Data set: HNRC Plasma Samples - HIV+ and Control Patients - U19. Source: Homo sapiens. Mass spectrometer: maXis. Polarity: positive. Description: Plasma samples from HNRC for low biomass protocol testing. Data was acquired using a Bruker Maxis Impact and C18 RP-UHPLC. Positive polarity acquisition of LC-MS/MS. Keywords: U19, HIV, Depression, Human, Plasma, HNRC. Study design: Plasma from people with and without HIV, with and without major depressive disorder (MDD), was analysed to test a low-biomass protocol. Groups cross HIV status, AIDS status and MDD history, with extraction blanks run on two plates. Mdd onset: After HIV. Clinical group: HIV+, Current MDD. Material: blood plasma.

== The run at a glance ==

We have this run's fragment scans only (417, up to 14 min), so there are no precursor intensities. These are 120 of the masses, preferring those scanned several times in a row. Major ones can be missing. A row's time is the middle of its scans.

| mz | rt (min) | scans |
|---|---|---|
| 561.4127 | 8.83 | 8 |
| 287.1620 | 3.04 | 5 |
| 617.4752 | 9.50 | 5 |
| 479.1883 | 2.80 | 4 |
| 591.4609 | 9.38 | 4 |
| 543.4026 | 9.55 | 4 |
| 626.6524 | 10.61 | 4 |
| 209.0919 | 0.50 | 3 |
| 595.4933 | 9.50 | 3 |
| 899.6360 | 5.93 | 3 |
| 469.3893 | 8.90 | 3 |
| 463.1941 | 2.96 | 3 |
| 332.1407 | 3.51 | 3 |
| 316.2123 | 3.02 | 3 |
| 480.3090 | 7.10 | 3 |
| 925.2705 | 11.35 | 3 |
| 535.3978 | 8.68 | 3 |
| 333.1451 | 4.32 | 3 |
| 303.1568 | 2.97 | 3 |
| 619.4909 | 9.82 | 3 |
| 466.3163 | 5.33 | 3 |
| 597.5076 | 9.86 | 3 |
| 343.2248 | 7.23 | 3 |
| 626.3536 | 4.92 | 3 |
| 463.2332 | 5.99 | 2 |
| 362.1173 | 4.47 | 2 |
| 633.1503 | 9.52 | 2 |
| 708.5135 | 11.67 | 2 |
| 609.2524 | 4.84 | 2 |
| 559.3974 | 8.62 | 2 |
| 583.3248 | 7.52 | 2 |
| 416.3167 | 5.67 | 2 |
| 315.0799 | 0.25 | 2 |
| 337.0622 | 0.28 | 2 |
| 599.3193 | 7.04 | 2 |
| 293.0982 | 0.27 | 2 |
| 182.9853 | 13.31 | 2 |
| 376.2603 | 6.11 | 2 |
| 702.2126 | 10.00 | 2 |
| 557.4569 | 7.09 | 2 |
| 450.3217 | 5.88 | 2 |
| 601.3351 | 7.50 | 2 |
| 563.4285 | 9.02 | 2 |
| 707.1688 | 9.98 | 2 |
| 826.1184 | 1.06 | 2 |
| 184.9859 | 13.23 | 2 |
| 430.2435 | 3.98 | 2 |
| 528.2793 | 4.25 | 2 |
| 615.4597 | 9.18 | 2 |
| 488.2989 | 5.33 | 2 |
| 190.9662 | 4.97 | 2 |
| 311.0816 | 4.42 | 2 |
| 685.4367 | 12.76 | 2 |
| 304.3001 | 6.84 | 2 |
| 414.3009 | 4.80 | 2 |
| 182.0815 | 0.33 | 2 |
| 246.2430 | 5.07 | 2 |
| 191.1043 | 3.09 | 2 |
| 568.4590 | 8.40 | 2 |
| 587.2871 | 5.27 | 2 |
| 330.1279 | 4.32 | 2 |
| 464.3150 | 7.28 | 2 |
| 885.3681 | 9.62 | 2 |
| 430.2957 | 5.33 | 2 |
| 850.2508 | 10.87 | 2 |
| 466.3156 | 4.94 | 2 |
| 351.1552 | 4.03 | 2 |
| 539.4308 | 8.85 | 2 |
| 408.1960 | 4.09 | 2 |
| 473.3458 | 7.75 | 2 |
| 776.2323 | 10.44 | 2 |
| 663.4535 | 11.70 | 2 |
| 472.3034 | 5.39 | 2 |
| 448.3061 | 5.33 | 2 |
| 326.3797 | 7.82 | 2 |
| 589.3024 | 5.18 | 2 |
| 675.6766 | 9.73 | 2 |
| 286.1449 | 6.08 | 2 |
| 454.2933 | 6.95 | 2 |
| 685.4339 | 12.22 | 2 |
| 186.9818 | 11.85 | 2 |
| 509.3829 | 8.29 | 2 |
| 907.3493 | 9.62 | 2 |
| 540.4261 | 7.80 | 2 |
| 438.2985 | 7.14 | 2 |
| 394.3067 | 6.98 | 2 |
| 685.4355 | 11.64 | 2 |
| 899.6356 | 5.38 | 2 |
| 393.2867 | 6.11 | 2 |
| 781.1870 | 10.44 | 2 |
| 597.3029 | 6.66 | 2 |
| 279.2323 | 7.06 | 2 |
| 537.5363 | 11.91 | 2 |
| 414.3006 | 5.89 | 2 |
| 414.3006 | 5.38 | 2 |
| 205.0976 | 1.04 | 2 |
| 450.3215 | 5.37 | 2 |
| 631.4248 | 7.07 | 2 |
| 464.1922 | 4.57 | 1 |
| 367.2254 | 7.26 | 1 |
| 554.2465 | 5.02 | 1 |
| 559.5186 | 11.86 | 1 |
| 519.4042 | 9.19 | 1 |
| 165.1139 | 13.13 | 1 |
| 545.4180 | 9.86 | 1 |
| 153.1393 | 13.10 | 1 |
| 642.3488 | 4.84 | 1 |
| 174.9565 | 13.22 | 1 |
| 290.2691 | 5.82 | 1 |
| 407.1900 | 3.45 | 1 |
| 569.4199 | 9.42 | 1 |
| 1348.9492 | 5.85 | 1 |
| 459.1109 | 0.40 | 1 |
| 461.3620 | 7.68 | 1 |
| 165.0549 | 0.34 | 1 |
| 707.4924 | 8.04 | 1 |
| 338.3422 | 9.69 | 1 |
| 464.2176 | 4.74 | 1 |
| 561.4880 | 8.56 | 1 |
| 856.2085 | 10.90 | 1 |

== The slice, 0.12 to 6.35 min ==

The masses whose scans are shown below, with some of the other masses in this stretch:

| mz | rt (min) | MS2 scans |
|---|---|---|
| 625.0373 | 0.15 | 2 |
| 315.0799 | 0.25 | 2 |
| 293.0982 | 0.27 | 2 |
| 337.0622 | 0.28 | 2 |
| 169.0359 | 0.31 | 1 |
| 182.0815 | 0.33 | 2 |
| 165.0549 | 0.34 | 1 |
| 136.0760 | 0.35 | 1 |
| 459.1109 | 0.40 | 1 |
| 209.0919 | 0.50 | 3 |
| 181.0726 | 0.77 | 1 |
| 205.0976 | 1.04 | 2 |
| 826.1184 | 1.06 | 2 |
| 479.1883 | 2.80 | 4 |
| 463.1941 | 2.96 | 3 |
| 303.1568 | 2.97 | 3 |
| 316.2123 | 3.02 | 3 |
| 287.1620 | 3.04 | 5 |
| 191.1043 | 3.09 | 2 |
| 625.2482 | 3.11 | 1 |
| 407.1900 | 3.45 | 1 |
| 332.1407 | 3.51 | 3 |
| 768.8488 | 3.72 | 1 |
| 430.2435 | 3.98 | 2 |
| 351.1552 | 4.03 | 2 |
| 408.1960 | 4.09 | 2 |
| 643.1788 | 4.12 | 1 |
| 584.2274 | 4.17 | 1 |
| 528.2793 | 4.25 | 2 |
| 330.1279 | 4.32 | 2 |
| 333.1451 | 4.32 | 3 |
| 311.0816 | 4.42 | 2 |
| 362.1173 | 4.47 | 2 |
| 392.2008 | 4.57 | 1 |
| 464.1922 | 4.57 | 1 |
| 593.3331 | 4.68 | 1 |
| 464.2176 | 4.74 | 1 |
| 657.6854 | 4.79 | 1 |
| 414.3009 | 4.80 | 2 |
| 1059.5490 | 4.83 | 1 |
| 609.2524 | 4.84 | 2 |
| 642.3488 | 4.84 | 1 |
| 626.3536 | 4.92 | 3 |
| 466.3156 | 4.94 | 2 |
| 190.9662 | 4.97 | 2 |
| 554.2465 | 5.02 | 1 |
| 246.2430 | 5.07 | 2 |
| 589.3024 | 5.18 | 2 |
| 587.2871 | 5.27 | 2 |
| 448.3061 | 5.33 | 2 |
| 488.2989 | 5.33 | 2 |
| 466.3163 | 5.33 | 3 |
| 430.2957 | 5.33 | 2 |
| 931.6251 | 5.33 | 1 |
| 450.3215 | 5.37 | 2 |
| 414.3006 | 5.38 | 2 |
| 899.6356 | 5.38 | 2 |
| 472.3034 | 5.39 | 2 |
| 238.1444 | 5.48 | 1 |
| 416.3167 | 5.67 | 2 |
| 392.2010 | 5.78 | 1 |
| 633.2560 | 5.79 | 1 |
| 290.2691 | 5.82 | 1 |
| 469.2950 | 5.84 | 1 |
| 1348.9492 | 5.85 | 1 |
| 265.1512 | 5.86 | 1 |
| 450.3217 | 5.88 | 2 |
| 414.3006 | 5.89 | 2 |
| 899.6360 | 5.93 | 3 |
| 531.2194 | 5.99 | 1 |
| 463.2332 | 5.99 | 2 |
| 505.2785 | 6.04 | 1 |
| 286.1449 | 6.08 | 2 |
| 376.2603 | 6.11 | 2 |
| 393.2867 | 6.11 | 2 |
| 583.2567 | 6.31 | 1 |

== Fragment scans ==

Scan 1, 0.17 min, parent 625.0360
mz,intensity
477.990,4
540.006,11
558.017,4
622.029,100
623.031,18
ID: Likely inorganic or metal-containing ion. A better scan would help confirm this. Estimated probability 0.78.

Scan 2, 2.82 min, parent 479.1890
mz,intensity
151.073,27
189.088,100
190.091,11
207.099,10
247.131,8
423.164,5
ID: Ion C20H27N6O8+, likely [M+H]+ of C20H26N6O8; structure open. Estimated probability 0.73.
Peaks:
- 189.088 C8H9N6+
- 207.099 C8H11N6O+
- 247.131 C11H15N6O+
- 423.164 C17H23N6O7+ (C3H4O lost)

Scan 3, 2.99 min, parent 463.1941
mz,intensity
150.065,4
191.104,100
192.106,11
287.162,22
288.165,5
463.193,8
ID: Tentatively abacavir 5'-glucuronide, Nc1nc(NC2CC2)c2ncn(C3C=CC(COC4OC(C(=O)O)C(O)C(O)C4O)C3)c2n1 or a related isomer (C20H26N6O7, [M+H]+). Estimated probability 0.70. Likely class: Purine nucleosides.
Peaks:
- 191.104 C8H11N6+
- 287.162 C14H19N6O+
- 463.193 C20H27N6O7+ precursor

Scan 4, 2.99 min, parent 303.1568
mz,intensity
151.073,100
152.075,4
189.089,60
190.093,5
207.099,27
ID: Ion C14H19N6O2+, likely [M+H]+ of C14H18N6O2; structure open. Estimated probability 0.80. Likely class: Nucleoside and nucleotide analogues.
Peaks:
- 189.089 C8H9N6+
- 207.099 C8H11N6O+ (C6H8O lost)

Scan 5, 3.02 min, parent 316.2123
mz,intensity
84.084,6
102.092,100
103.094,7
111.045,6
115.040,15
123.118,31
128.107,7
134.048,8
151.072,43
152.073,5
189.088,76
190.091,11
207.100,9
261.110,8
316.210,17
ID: Ion C16H30NO5+, likely [M+H]+ of C16H29NO5; structure open. A better scan would help confirm this. Estimated probability 0.85.
Structure candidates for C16H29NO5 [M+H]+, most likely first:
- COC(=O)CCC(=O)OCCN1C(C)(C)CC(O)CC1(C)C, p=0.09
- CC1(C)CC(OC(=O)CCCC(=O)O)CC(C)(C)N1CCO (in silico), p=0.03
- none of these, p=0.88
Peaks:
- 102.092 C5H12NO+
- 111.045 C6H7O2+
- 115.040 C5H7O3+
- 123.118 C9H15+
- 128.107 C7H14NO+
- 316.210 C16H30NO5+ precursor

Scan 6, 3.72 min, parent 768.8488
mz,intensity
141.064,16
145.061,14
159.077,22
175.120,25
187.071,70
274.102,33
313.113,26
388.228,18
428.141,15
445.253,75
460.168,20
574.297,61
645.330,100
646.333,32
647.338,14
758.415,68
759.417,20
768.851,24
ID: Low-mass fragments fit 145.061 C5H9N2O3+. Formula: undetermined. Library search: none.

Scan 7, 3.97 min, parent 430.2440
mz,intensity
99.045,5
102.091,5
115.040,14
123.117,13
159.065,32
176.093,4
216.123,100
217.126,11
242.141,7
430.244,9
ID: Likely COC(=O)CCC(=O)OCCN1C(C)(C)CC(OC(=O)CCC(=O)OC)CC1(C)C (C21H35NO8, [M+H]+). Estimated probability 0.78. Likely class: Carboxylic acids and derivatives.
Structure candidates for C21H35NO8 [M+H]+, most likely first:
- COC(=O)CCC(=O)OCCN1C(C)(C)CC(OC(=O)CCC(=O)OC)CC1(C)C, p=0.78
- none of these, p=0.22
Peaks:
- 99.045 C5H7O2+
- 102.091 C5H12NO+
- 115.040 C5H7O3+ from *C(=O)CCC(=O)OC
- 123.117 C9H15+
- 159.065 C7H11O4+ from *CCOC(=O)CCC(=O)OC
- 216.123 C10H18NO4+
- 430.244 C21H36NO8+ precursor

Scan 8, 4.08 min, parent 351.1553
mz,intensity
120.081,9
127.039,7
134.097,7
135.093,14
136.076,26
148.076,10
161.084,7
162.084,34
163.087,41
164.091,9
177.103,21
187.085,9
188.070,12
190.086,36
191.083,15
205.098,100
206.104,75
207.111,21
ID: Ion formula probably C17H23N2O6+. Estimated probability 0.61.
Peaks:
- 120.081 C8H10N+
- 127.039 C6H7O3+
- 134.097 C9H12N+
- 135.093 C8H11N2+
- 136.076 C8H10NO+
- 148.076 C9H10NO+
- 163.087 C9H11N2O+
- 177.103 C10H13N2O+
- 188.070 C11H10NO2+
- 190.086 C11H12NO2+
- 191.083 C10H11N2O2+
- 205.098 C11H13N2O2+

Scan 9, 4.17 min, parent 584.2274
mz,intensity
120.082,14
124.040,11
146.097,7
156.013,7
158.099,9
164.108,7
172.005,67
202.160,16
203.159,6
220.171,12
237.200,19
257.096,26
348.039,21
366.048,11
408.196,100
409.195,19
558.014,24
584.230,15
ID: Neutral losses: C6H8O6 to 408.196. Low-mass fragments fit 146.097 C10H12N+, 124.040 C6H6NO2+. Formula: undetermined. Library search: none.

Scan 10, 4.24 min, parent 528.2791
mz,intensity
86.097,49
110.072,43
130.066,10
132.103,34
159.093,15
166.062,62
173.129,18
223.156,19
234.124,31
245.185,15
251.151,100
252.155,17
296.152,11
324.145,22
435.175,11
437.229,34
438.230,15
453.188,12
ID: Low-mass fragments fit 173.129 C8H17N2O2+, 132.103 C6H14NO2+, 130.066 C9H8N+, 86.097 C5H12N+. Possible markers: 86.097 (leucine or isoleucine immonium). Formula: undetermined. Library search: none.

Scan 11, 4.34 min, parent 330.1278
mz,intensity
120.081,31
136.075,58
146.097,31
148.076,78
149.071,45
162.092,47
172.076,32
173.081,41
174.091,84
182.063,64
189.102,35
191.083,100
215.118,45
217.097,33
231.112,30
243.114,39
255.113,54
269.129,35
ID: [M+H]+ of C17H19N3O2S; best candidate, uncertain: Ufiprazole, COc1ccc2nc(SCc3ncc(C)c(OC)c3C)[nH]c2c1. Estimated probability 0.53.
Structure candidates for C17H19N3O2S [M+H]+, most likely first:
- Ufiprazole, COc1ccc2nc(SCc3ncc(C)c(OC)c3C)[nH]c2c1, p=0.53
- COc1c(C)cnc(CSC2=Nc3nc(CO)ccc3C2)c1C, p=0.03
- none of these, p=0.44
Peaks:
- 120.081 C8H10N+
- 136.075 C8H10NO+
- 146.097 C10H12N+
- 148.076 C9H10NO+
- 149.071 C8H9N2O+
- 162.092 C10H12NO+
- 172.076 C11H10NO+
- 174.091 C11H12NO+
- 189.102 C11H13N2O+
- 191.083 C10H11N2O2+
- 215.118 C13H15N2O+
- 217.097 C12H13N2O2+
- 231.112 C13H15N2O2+ (C4H5NS lost)
- 243.114 C14H15N2O2+ (C3H5NS lost)
- 255.113 C15H15N2O2+ (C2H5NS lost)
- 269.129 C16H17N2O2+ (CH3NS lost)

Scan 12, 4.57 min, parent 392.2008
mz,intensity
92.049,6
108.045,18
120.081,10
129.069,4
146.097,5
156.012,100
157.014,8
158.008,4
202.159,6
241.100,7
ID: Tentatively CC(C)CN(CC(O)C(N)Cc1ccccc1)S(=O)(=O)c1ccc(N)cc1 or a related isomer (C20H29N3O3S, [M+H]+). Estimated probability 0.53. Likely class: Benzene and substituted derivatives.
Structure candidates for C20H29N3O3S [M+H]+, most likely first:
- CC(C)CN(CC(O)C(N)Cc1ccccc1)S(=O)(=O)c1ccc(N)cc1, p=0.42
- none of these, p=0.58
Peaks:
- 92.049 C6H6N+
- 108.045 C6H6NO+
- 120.081 C8H10N+
- 129.069 C10H9+
- 146.097 C10H12N+
- 156.012 C6H6NO2S+
- 202.159 C14H20N+
- 241.100 C11H17N2O2S+

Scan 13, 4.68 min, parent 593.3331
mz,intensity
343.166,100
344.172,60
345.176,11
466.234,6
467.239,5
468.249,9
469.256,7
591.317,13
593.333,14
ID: Ion C33H45N4O6+, likely [M+H]+ of C33H44N4O6; structure open. Estimated probability 0.88. Likely class: Tetrapyrroles and derivatives.
Structure candidates for C33H44N4O6 [M+H]+, most likely first:
- CCC1=C(C)C(=O)NC1CC1=NC(=Cc2[nH]c(CC3NC(=O)C(CC)C3C)c(C)c2CCC(=O)O)C(CCC(=O)O)=C1C (in silico), p=0.12
- CCC=C(C)C(Cc1[nH]c(C=C2N=C(CC3NC(=O)C(C)=C3CC)C(C)=C2CCC(=O)O)c(CCC(=O)O)c1C)NC=O, p=0.04
- none of these, p=0.84
Peaks:
- 343.166 C19H23N2O4+
- 466.234 C26H32N3O5+
- 468.249 C26H34N3O5+
- 593.333 C33H45N4O6+ precursor

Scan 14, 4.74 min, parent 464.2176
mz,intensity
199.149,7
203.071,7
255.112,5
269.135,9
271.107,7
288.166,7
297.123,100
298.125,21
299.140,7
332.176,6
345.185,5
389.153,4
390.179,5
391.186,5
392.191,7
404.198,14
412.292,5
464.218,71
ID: Ion C26H30N3O5+, likely [M+H]+ of C26H29N3O5; structure open. Estimated probability 0.79. Likely class: Tetrapyrroles and derivatives.
Peaks:
- 199.149 C15H19+
- 203.071 C12H11O3+
- 255.112 C15H15N2O2+
- 297.123 C17H17N2O3+
- 299.140 C17H19N2O3+
- 332.176 C21H22N3O+
- 345.185 C24H25O2+
- 404.198 C24H26N3O3+ (C2H4O2 lost)
- 464.218 C26H30N3O5+ precursor

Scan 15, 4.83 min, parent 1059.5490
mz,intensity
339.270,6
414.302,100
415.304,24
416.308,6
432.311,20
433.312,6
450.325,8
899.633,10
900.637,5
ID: Ion formula probably C52H87N2O16S2+. Estimated probability 0.87. Likely class: Steroids and steroid derivatives.
Peaks:
- 339.270 C24H35O+
- 414.302 C26H40NO3+
- 432.311 C26H42NO4+

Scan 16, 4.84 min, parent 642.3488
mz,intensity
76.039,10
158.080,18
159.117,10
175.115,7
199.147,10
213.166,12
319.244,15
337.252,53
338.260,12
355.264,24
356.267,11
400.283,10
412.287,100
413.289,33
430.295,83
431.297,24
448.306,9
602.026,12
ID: Tentatively CC(CCC(=O)NCC(=O)O)C1CCC2C3C(O)CC4CC(OC5OC(C(=O)O)C(O)C(O)C5O)CCC4(C)C3CC(O)C12C or a related isomer (C32H51NO12, [M+H]+). Estimated probability 0.52. Likely class: Steroids and steroid derivatives.
Structure candidates for C32H51NO12 [M+H]+, most likely first:
- CC(CCC(=O)NCC(=O)O)C1CCC2C3C(O)CC4CC(OC5OC(C(=O)O)C(O)C(O)C5O)CCC4(C)C3CC(O)C12C, p=0.17
- CC(CCC(=O)NCC(=O)O)C1CCC2C3CCC4CC(OC5OC(C(=O)O)C(O)C(O)C5O)CC(O)C4(C)C3CC(O)C12C, p=0.08
- CC(CCC(=O)NCC(=O)O)C1CCC2C3C(O)C(OC4OC(C(=O)O)C(O)C(O)C4O)C4CC(O)CCC4(C)C3CCC12C (in silico), p=0.03
- none of these, p=0.72
Peaks:
- 76.039 C2H6NO2+
- 159.117 C12H15+
- 319.244 C24H31+
- 337.252 C24H33O+
- 338.260 C24H34O+•
- 355.264 C24H35O2+
- 412.287 C26H38NO3+
- 430.295 C26H40NO4+
- 448.306 C26H42NO5+

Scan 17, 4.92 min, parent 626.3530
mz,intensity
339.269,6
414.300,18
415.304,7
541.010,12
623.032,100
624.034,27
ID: Ion C32H52NO11+, likely [M+H]+ of C32H51NO11; structure open. Some main peaks are unassigned, so the spectrum may be mixed.

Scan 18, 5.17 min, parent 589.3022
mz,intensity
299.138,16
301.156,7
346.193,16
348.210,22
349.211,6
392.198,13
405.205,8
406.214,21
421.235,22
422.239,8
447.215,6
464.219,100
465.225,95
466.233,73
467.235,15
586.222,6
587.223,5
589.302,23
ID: Ion C33H41N4O6+, likely [M+H]+ of C33H40N4O6; structure open. Estimated probability 0.86. Likely class: Tetrapyrroles and derivatives.
Structure candidates for C33H40N4O6 [M+H]+, most likely first:
- CC=C1C(=CC2=NC(=Cc3[nH]c(CC4NC(=O)C(CC)=C4C)c(C)c3CCC(=O)O)C(CCC(=O)O)=C2C)NC(=O)C1C (in silico), p=0.13
- none of these, p=0.87
Peaks:
- 299.138 C17H19N2O3+
- 301.156 C17H21N2O3+
- 346.193 C22H24N3O+
- 348.210 C24H28O2+•
- 392.198 C23H26N3O3+
- 405.205 C21H29N2O6+
- 406.214 C24H28N3O3+
- 421.235 C22H33N2O6+
- 464.219 C26H30N3O5+
- 465.225 C26H31N3O5+•
- 466.233 C26H32N3O5+
- 589.302 C33H41N4O6+ precursor

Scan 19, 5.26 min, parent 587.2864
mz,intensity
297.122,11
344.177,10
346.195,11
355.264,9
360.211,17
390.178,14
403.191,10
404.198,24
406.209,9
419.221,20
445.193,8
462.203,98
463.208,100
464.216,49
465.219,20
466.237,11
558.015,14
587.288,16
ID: Ion C33H39N4O6+, likely [M+H]+ of C33H38N4O6; structure open. Estimated probability 0.95. Likely class: Tetrapyrroles and derivatives.
Peaks:
- 297.122 C14H19NO6+•
- 344.177 C22H22N3O+
- 390.178 C20H26N2O6+•
- 403.191 C26H27O4+
- 404.198 C24H26N3O3+
- 445.193 C30H25N2O2+
- 462.203 C26H28N3O5+
- 587.288 C33H39N4O6+ precursor

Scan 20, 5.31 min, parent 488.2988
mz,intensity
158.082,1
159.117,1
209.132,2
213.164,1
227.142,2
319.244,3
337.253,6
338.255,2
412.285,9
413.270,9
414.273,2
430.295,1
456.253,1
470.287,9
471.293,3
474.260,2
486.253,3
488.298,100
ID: [M+Na]+ of C26H43NO6; best candidate, uncertain: glycocholic acid, CC(CCC(=O)NCC(=O)O)C1CCC2C3C(O)CC4CC(O)CCC4(C)C3CC(O)C12C. Estimated probability 0.63. Likely class: Steroids and steroid derivatives.
Structure candidates for C26H43NO6 [M+Na]+, most likely first:
- glycocholic acid, CC(CCC(=O)NCC(=O)O)C1CCC2C3C(O)CC4CC(O)CCC4(C)C3CC(O)C12C, p=0.63
- CC(CCC(=O)NCC(=O)O)C1CCC2C3(O)CCC4CC(O)CCC4(C)C3CC(O)C12C, p=0.04
- none of these, p=0.33
Peaks:
- 158.082 C7H12NO3+
- 159.117 C12H15+
- 209.132 C16H17+
- 213.164 C16H21+
- 227.142 C14H20NaO+
- 319.244 C24H31+
- 337.253 C24H33O+
- 412.285 C26H38NO3+
- 413.270 C26H37O4+
- 470.287 C26H41NNaO5+ (H2O lost)
- 488.298 C26H43NNaO6+ precursor

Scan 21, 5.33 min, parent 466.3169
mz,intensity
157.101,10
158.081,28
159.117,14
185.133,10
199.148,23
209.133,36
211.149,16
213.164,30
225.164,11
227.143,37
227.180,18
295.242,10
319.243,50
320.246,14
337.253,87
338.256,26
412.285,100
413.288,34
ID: Elutes with scan 20, and together they fit one molecule, C26H43NO6, as [M+Na]+ there and [M+H]+ here. glycocholic acid, C26H43NO6, [M+H]+, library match (level 2). SMILES CC(CCC(=O)NCC(=O)O)C1CCC2C3C(O)CC4CC(O)CCC4(C)C3CC(O)C12C No standard was run, so an isomer is possible. (Steroids and steroid derivatives).
Peaks:
- 157.101 C12H13+
- 158.081 C7H12NO3+ from *C(C)CCC(=O)NCC(=O)O
- 159.117 C12H15+
- 185.133 C14H17+
- 199.148 C15H19+
- 209.133 C16H17+
- 211.149 C16H19+
- 213.164 C16H21+
- 225.164 C17H21+
- 227.143 C16H19O+
- 227.180 C17H23+
- 319.243 C24H31+
- 337.253 C24H33O+
- 412.285 C26H38NO3+ (3 H2O lost)

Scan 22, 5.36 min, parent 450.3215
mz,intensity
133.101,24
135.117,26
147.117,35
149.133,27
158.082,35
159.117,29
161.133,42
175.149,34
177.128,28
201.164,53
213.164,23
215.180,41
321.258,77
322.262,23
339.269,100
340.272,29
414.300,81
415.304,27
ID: Putatively Glycoursodeoxycholic acid (C26H43NO5, [M+H]+): CC(CCC(=O)NCC(=O)O)C1CCC2C3C(O)CC4CC(O)CCC4(C)C3CCC12C Could also be glycodeoxycholic acid (CC(CCC(=O)NCC(=O)O)C1CCC2C3CCC4CC(O)CCC4(C)C3CC(O)C12C). (Lipids and lipid-like molecules > Steroids and steroid derivatives).
Peaks:
- 133.101 C10H13+
- 135.117 C10H15+
- 147.117 C11H15+
- 149.133 C11H17+
- 158.082 C7H12NO3+
- 159.117 C12H15+
- 161.133 C12H17+
- 175.149 C13H19+
- 177.128 C12H17O+
- 201.164 C15H21+
- 213.164 C16H21+
- 215.180 C16H23+
- 321.258 C24H33+
- 339.269 C24H35O+
- 414.300 C26H40NO3+ (2 H2O lost)

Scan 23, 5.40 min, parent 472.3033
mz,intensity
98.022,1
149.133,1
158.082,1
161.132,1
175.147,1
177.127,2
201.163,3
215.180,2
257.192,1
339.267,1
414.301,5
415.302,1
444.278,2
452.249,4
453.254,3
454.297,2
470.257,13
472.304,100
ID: Elutes with scan 22, and the two masses fit one molecule, C26H43NO5, as [M+H]+ there and [M+Na]+ here. That would make the ion C26H43NNaO5+.

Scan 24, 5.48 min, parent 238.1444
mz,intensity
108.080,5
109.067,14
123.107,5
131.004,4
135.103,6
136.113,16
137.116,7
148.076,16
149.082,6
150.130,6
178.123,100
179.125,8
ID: Ion C13H20NO3+, likely [M+H]+ of C13H19NO3; structure open. A better scan would help confirm this. Estimated probability 0.83.
Peaks:
- 136.113 C9H14N+
- 148.076 C9H10NO+ (C4H10O2 lost)
- 178.123 C11H16NO+ (C2H4O2 lost)

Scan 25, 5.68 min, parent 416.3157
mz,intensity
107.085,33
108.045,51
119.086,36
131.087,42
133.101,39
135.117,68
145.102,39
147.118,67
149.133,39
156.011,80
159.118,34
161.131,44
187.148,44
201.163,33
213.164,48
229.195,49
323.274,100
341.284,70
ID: [M+H-H2O]+ of C26H43NO4; probably Glycolithocholic acid, CC(CCC(=O)NCC(=O)O)C1CCC2C3CCC4CC(O)CCC4(C)C3CCC12C or a near isomer. Estimated probability 0.84. Likely class: Steroids and steroid derivatives.
Structure candidates for C26H43NO4 [M+H-H2O]+, most likely first:
- Glycolithocholic acid, CC(CCC(=O)NCC(=O)O)C1CCC2C3CCC4CC(O)CCC4(C)C3CCC12C, p=0.07
- CC(CCC(=O)O)C1CCC2C3CCC4CC(OC(=O)CN)CCC4(C)C3CCC12C, p=0.03
- none of these, p=0.90
Peaks:
- 108.045 C6H6NO+
- 119.086 C9H11+
- 133.101 C10H13+
- 135.117 C10H15+
- 145.102 C11H13+
- 147.118 C11H15+
- 149.133 C11H17+
- 159.118 C12H15+
- 187.148 C14H19+
- 213.164 C16H21+
- 229.195 C17H25+
- 323.274 C24H35+ (C2H7NO3 lost)
- 341.284 C24H37O+ (C2H5NO2 lost)

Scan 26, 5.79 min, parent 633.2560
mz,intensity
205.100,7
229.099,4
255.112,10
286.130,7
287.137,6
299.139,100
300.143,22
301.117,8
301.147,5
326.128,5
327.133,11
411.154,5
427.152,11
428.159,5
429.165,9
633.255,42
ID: Ion formula probably C33H37N4O9+. Estimated probability 0.66.
Peaks:
- 229.099 C13H13N2O2+
- 255.112 C15H15N2O2+
- 286.130 C13H20NO6+
- 299.139 C17H19N2O3+
- 327.133 C18H19N2O4+
- 411.154 C22H23N2O6+
- 427.152 C22H23N2O7+
- 429.165 C22H25N2O7+
- 633.255 C33H37N4O9+ precursor

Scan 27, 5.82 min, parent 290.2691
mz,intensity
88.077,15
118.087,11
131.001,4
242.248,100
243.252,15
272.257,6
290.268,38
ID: Ion formula probably C16H36NO3+. Another ion of the same compound would help confirm this. Estimated probability 0.55.
Peaks:
- 118.087 C5H12NO2+
- 242.248 C15H32NO+ (CH4O2 lost)
- 290.268 C16H36NO3+ precursor

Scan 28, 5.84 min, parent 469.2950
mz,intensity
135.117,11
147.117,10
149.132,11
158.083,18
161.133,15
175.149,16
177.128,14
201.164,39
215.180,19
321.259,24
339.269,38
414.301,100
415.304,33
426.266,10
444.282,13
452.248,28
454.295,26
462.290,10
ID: Low-mass fragments fit 161.133 C12H17+, 149.132 C11H17+, 147.117 C11H15+, 135.117 C10H15+. Formula: undetermined. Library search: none.

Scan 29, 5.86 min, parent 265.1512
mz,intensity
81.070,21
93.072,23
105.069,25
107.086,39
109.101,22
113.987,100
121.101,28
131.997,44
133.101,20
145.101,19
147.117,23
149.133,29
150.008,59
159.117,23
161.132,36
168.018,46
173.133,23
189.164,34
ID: Low-mass fragments fit 121.101 C9H13+, 109.101 C8H13+, 107.086 C8H11+, 81.070 C6H9+. Formula: undetermined. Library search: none.

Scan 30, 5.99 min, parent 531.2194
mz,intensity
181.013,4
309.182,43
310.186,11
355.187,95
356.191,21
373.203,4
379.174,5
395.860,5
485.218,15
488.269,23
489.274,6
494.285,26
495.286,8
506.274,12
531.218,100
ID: Neutral losses: C6H8O6 to 355.187. Candidate ion formulas, none certain: C23H35N2O12+ 0.64. If right, neutral C23H34N2O12, [M+H]+. Under C23H35N2O12+: fragments: 373.203 C22H29O5+, 355.187 C17H27N2O6+, 309.182 C16H25N2O4+, 181.013 C8H5O5+. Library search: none.

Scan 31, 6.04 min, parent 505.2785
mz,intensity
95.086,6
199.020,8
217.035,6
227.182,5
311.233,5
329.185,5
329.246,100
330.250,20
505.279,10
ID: Ion C26H42NaO8+, likely [M+Na]+ of C26H42O8; structure open. Estimated probability 0.90.
Peaks:
- 95.086 C7H11+
- 217.035 C8H9O7+
- 329.246 C20H34NaO2+
- 505.279 C26H42NaO8+ precursor

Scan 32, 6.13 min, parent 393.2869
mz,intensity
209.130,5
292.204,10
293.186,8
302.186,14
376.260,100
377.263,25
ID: [M+NH4]+ of C21H33N3O3; best candidate, uncertain: CC(C)(C)C(=O)Nc1cc(NC(=O)C(C)(C)C)cc(NC(=O)C(C)(C)C)c1. Estimated probability 0.67. Likely class: Benzene and substituted derivatives.
Structure candidates for C21H33N3O3 [M+NH4]+, most likely first:
- CC(C)(C)C(=O)Nc1cc(NC(=O)C(C)(C)C)cc(NC(=O)C(C)(C)C)c1, p=0.67
- N-[3,5-bis(2-methylbutanoylamino)phenyl]-2-methylbutanamide, CCC(C)C(=O)Nc1cc(NC(=O)C(C)CC)cc(NC(=O)C(C)CC)c1, p=0.05
- none of these, p=0.28
Peaks:
- 209.130 C11H17N2O2+
- 292.204 C16H26N3O2+
- 293.186 C16H25N2O3+
- 376.260 C21H34N3O3+ (NH3 lost)

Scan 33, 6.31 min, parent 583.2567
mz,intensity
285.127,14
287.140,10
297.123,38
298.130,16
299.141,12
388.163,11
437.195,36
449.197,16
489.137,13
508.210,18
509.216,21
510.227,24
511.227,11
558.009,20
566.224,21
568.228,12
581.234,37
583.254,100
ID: Ion formula probably C33H35N4O6+. Estimated probability 0.67.
Structure candidates for C33H34N4O6 [M+H]+, most likely first:
- C=CC1=C(C)C(C=c2[nH]c(=Cc3[nH]c(C=C4NC(=O)C(C=C)=C4C)c(C)c3CCC(=O)O)c(CCC(=O)O)c2C)=NC1=O, p=0.10
- C=CC1=C(C)C(=O)NC1=Cc1[nH]c(C=c2[nH]c(=CC3=NC(=O)C(C)=C3C=C)c(C)c2CCC(=O)O)c(CCC(=O)O)c1C, p=0.09
- C=CC1=C(C)C(=O)NC1=Cc1[nH]c(Cc2[nH]c3c(c2CCC(=O)O)C(C)C2=C(C=C)C(=O)NC2=C3)c(CCC(=O)O)c1C, p=0.07
- none of these, p=0.74
Peaks:
- 285.127 C21H17O+
- 287.140 C16H19N2O3+
- 297.123 C17H17N2O3+
- 298.130 C14H20NO6+
- 299.141 C20H17N3+•
- 388.163 C20H24N2O6+•
- 437.195 C24H27N3O5+•
- 508.210 C30H28N4O4+•
- 583.254 C33H35N4O6+ precursor

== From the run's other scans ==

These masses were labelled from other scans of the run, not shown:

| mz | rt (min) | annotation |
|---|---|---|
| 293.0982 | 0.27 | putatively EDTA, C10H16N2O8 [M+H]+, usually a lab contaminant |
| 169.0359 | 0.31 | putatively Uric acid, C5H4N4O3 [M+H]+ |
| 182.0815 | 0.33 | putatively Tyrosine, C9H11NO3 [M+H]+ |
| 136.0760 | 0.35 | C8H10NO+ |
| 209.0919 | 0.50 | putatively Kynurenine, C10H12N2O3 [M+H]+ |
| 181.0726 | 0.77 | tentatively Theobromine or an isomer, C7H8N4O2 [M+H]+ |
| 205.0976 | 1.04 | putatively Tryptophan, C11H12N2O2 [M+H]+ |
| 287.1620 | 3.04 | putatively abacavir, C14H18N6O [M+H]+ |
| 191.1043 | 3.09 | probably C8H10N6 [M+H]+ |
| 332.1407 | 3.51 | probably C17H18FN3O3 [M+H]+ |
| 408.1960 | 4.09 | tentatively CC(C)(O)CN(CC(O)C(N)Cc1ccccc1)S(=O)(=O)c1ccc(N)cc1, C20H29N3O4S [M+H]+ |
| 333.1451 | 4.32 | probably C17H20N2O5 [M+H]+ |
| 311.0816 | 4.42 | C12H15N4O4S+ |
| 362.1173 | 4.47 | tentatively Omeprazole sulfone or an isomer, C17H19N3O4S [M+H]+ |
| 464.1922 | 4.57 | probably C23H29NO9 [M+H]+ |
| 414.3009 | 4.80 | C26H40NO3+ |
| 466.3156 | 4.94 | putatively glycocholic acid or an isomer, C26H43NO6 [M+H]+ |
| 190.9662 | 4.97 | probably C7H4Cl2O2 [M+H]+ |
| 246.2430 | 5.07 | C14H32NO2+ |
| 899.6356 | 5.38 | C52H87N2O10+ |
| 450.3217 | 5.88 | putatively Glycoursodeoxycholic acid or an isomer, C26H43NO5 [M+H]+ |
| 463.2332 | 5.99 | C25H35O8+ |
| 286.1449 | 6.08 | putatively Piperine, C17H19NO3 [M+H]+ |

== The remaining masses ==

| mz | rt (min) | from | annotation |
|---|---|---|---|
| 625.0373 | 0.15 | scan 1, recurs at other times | probably an inorganic or metal-containing ion (perhaps background, or a peak's tail) |
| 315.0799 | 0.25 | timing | probably [M+Na]+ of the molecule that gives 293.0982 (putatively EDTA), usually a lab contaminant |
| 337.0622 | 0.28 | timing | probably [M+2Na-H]+ of the molecule that gives 293.0982 (putatively EDTA), usually a lab contaminant |
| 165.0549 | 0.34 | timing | probably [M+H-NH3]+ of the molecule that gives 182.0815 (putatively Tyrosine) |
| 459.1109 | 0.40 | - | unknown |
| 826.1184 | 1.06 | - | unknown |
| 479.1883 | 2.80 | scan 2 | probably C20H26N6O8 [M+H]+ |
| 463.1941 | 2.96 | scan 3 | tentatively abacavir 5'-glucuronide or an isomer, C20H26N6O7 [M+H]+ |
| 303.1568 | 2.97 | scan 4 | probably C14H18N6O2 [M+H]+ |
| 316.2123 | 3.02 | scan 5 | probably C16H29NO5 [M+H]+ |
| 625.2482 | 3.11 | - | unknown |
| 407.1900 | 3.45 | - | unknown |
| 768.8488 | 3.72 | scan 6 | unknown |
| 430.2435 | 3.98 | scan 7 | likely COC(=O)CCC(=O)OCCN1C(C)(C)CC(OC(=O)CCC(=O)OC)CC1(C)C, C21H35NO8 [M+H]+, usually a lab contaminant |
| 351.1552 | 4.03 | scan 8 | tentatively C17H23N2O6+ |
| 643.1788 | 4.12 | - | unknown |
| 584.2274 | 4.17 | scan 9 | unknown |
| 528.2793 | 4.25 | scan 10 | unknown |
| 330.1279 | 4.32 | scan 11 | tentatively Ufiprazole, C17H19N3O2S [M+H]+ |
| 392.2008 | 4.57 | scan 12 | tentatively CC(C)CN(CC(O)C(N)Cc1ccccc1)S(=O)(=O)c1ccc(N)cc1 or an isomer, C20H29N3O3S [M+H]+ |
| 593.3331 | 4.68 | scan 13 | probably C33H44N4O6 [M+H]+ |
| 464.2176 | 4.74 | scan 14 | probably C26H29N3O5 [M+H]+ |
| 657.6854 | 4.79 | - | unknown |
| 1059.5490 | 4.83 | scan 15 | tentatively C52H87N2O16S2+ |
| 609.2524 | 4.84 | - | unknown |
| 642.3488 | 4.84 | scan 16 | tentatively CC(CCC(=O)NCC(=O)O)C1CCC2C3C(O)CC4CC(OC5OC(C(=O)O)C(O)C(O)C5O)CCC4(C)C3CC(O)C12C or an isomer, C32H51NO12 [M+H]+ |
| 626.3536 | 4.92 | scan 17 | probably C32H51NO11 [M+H]+ (the spectrum may be mixed) |
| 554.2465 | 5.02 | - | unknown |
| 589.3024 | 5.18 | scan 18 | probably C33H40N4O6 [M+H]+ |
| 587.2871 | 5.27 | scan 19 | probably C33H38N4O6 [M+H]+ |
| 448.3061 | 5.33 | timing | probably [M+H-H2O]+ of the molecule that gives 466.3163 (putatively glycocholic acid) |
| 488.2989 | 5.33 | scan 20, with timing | probably [M+Na]+ of the molecule that gives 466.3163 (putatively glycocholic acid) |
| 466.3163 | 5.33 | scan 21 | putatively glycocholic acid, C26H43NO6 [M+H]+ |
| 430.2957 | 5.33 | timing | probably [M+H-2H2O]+ of the molecule that gives 466.3163 (putatively glycocholic acid) |
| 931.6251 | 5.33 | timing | probably [2M+H]+ of the molecule that gives 466.3163 (putatively glycocholic acid) |
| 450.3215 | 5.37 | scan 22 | putatively Glycoursodeoxycholic acid or an isomer, C26H43NO5 [M+H]+ |
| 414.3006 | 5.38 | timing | probably [M+H-2H2O]+ of the molecule that gives 450.3215 (putatively Glycoursodeoxycholic acid or an isomer) |
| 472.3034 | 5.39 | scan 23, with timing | probably [M+Na]+ of the molecule that gives 450.3215 (putatively Glycoursodeoxycholic acid or an isomer) |
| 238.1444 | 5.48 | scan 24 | probably C13H19NO3 [M+H]+ |
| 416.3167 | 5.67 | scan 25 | likely Glycolithocholic acid or an isomer, C26H43NO4 [M+H-H2O]+ |
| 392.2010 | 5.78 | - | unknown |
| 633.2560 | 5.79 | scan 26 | tentatively C33H37N4O9+ |
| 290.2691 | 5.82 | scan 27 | tentatively C16H36NO3+ |
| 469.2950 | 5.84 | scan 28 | unknown |
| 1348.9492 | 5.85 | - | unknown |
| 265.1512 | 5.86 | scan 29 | unknown |
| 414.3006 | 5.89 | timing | probably [M+H-2H2O]+ of the molecule that gives 450.3217 (putatively Glycoursodeoxycholic acid or an isomer) |
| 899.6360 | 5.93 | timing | probably [2M+H]+ of the molecule that gives 450.3217 (putatively Glycoursodeoxycholic acid or an isomer) |
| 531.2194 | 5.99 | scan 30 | unknown |
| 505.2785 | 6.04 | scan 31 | probably C26H42O8 [M+Na]+ |
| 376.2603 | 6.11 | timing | probably [M+H]+ of the molecule that gives 393.2867 (C21H33N3O3), usually a lab contaminant |
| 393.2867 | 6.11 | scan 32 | tentatively CC(C)(C)C(=O)Nc1cc(NC(=O)C(C)(C)C)cc(NC(=O)C(C)(C)C)c1, C21H33N3O3 [M+NH4]+, usually a lab contaminant |
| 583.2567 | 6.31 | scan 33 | tentatively C33H35N4O6+ |

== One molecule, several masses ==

- At 0.27 min, 3 masses probably come from one molecule, putatively EDTA (C10H16N2O8), usually a lab contaminant: 293.0982 [M+H]+, 315.0799 [M+Na]+ and 337.0622 [M+2Na-H]+.
- At 0.33 min, 2 masses probably come from one molecule, putatively Tyrosine (C9H11NO3): 182.0815 [M+H]+ and 165.0549 [M+H-NH3]+.
- At 5.33 min, 5 masses probably come from one molecule, putatively glycocholic acid (C26H43NO6): 466.3163 [M+H]+, 488.2989 [M+Na]+, 448.3061 [M+H-H2O]+, 430.2957 [M+H-2H2O]+ and 931.6251 [2M+H]+.
- At 5.37 min, 3 masses probably come from one molecule, putatively Glycoursodeoxycholic acid or an isomer (C26H43NO5): 450.3215 [M+H]+, 472.3034 [M+Na]+ and 414.3006 [M+H-2H2O]+.
- At 5.88 min, 3 masses probably come from one molecule, putatively Glycoursodeoxycholic acid or an isomer (C26H43NO5): 450.3217 [M+H]+, 414.3006 [M+H-2H2O]+ and 899.6360 [2M+H]+.
- At 6.11 min, 2 masses probably come from one molecule, tentatively CC(C)(C)C(=O)Nc1cc(NC(=O)C(C)(C)C)cc(NC(=O)C(C)(C)C)c1 (C21H33N3O3), usually a lab contaminant: 393.2867 [M+NH4]+ and 376.2603 [M+H]+.